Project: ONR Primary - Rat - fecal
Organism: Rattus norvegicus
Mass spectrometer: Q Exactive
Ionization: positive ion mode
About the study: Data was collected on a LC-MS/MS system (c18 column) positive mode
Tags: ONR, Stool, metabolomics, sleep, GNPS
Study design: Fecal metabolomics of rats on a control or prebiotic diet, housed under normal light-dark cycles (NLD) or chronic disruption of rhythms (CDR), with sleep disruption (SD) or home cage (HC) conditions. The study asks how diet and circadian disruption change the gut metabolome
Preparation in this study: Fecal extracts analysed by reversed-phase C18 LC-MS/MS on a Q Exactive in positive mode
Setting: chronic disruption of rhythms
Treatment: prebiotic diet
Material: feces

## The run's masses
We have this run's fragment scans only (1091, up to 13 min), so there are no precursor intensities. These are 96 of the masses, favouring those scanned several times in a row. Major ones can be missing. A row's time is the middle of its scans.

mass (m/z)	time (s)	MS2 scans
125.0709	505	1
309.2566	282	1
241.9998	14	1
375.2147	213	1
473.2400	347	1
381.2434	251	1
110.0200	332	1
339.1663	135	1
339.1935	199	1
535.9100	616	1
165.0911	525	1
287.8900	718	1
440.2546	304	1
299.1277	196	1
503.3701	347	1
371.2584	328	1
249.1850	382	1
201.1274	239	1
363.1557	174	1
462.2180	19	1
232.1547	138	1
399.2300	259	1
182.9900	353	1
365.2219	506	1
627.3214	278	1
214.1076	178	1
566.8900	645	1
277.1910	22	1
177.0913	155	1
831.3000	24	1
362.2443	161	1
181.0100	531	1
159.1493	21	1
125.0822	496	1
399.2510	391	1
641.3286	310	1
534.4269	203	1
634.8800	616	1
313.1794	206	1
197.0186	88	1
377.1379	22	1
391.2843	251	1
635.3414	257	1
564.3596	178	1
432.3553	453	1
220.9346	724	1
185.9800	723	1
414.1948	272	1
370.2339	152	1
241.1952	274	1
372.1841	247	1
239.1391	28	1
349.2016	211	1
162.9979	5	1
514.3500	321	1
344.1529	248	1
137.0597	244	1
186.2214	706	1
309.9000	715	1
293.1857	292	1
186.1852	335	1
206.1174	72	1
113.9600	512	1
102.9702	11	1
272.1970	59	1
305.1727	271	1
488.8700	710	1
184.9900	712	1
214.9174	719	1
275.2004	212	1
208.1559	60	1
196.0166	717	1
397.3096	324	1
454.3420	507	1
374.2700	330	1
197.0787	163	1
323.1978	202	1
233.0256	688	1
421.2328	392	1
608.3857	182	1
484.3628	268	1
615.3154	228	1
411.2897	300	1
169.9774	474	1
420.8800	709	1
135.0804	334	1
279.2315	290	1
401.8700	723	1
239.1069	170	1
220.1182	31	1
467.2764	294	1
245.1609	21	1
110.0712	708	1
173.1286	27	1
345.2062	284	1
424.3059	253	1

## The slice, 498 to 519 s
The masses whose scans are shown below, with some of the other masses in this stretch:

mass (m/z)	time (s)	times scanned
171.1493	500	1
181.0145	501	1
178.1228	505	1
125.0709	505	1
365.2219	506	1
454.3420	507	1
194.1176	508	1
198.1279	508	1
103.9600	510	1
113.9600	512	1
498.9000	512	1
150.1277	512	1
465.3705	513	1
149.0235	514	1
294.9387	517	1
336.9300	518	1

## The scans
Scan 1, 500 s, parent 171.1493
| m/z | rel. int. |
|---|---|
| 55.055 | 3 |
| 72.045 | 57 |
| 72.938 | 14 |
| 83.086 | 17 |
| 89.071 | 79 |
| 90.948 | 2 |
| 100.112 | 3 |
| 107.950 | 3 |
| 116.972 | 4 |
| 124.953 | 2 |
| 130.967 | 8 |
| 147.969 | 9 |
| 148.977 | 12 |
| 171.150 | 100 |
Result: Tentatively 3-Cyclohexyl-1,1-dimethylurea, CN(C)C(=O)NC1CCCCC1 (C9H18N2O, [M+H]+).
Ranked candidates for C9H18N2O [M+H]+: 0.59 3-Cyclohexyl-1,1-dimethylurea, CN(C)C(=O)NC1CCCCC1; 0.41 other
Assigned peaks: 55.055: C4H7+; 72.045: C3H6NO+ loss of C6H13N; 83.086: C6H11+ loss of C3H8N2O; 89.071: C3H9N2O+ loss of C6H10; 171.150: C9H19N2O+ precursor

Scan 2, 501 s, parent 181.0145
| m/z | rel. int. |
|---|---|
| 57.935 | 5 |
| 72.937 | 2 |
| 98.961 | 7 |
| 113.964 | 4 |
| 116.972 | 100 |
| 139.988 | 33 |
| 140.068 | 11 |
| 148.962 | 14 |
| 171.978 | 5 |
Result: Likely inorganic or metal-containing ion.

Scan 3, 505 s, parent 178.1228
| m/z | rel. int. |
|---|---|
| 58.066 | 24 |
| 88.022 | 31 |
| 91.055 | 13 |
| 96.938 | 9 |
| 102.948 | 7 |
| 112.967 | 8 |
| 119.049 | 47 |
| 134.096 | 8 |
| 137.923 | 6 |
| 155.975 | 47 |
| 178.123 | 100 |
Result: Ion formula C11H16NO+; adduct and structure open.

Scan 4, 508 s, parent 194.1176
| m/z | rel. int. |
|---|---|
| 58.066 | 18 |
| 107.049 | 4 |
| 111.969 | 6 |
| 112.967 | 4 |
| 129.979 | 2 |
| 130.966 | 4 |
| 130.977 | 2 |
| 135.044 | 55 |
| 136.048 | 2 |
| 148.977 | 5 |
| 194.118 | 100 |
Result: Ion formula C11H16NO2+; adduct and structure open. This scan alone may not settle the call.
Ranked candidates for C11H16NO2 [M]+: 0.47 (4-carboxyphenyl)methyl-trimethylazanium, C[N+](C)(C)Cc1ccc(C(=O)O)cc1; 0.53 other
Assigned peaks: 58.066: C3H8N+; 107.049: C7H7O+ loss of C4H9NO; 135.044: C8H7O2+ loss of C3H9N; 194.118: C11H16NO2+ precursor

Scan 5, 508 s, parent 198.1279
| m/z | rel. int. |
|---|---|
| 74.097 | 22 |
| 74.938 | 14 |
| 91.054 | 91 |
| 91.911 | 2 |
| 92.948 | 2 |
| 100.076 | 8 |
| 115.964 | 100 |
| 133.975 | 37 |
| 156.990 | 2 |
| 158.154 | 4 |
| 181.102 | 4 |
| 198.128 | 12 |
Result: Ion formula C14H16N+; adduct and structure open. Much of the strong signal is not assigned to this ion.

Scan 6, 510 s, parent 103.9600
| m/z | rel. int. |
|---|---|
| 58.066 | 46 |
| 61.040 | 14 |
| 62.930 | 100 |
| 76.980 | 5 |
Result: Likely inorganic or metal-containing ion. This scan alone may not settle the call.

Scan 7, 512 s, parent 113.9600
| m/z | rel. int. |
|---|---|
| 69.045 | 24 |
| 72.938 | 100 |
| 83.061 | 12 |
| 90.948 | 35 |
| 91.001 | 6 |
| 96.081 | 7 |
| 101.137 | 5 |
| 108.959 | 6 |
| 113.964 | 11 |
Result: Likely inorganic or metal-containing ion.

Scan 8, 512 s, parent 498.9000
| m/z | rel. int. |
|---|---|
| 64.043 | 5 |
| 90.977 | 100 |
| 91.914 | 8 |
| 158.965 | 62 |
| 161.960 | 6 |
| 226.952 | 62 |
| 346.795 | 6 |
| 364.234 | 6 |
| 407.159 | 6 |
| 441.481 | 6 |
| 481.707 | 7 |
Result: Likely salt cluster ion.

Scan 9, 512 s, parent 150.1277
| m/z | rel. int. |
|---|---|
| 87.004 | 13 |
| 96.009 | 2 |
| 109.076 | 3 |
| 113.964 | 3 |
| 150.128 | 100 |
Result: Best ion formula, uncertain: C10H16N+.

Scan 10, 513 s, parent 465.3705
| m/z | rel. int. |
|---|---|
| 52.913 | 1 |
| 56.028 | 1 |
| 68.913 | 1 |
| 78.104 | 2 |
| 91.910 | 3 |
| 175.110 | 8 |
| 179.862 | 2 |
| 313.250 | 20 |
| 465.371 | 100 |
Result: Ion formula C30H50NaO2+; adduct and structure open. This scan alone may not settle the call.

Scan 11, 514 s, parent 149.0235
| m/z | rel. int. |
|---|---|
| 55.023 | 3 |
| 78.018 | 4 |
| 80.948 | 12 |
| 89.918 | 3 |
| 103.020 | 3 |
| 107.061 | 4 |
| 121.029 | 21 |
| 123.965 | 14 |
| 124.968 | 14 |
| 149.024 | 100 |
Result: Ion formula C8H5O3+; adduct and structure open.

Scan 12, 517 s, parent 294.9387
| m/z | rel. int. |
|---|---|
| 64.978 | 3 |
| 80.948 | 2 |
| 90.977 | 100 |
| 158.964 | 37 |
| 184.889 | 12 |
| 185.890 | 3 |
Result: Likely salt cluster ion.

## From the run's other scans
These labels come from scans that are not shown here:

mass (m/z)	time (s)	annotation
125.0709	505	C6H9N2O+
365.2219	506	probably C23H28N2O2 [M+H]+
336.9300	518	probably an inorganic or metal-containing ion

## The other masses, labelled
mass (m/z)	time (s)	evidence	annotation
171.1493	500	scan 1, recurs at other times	tentatively 3-Cyclohexyl-1,1-dimethylurea, C9H18N2O [M+H]+ (perhaps background, or a peak's tail)
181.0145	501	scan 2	probably an inorganic or metal-containing ion
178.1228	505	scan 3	probably C11H16NO+
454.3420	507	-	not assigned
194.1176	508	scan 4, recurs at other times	probably C11H16NO2+ (perhaps background, or a peak's tail)
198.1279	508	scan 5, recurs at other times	probably C14H16N+ (the spectrum may be mixed) (perhaps background, or a peak's tail)
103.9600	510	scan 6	probably an inorganic or metal-containing ion
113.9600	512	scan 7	probably an inorganic or metal-containing ion
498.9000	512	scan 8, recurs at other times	probably a salt cluster ion (perhaps background, or a peak's tail)
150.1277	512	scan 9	tentatively C10H16N+
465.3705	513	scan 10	probably C30H50NaO2+
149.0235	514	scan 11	probably C8H5O3+
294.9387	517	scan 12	probably a salt cluster ion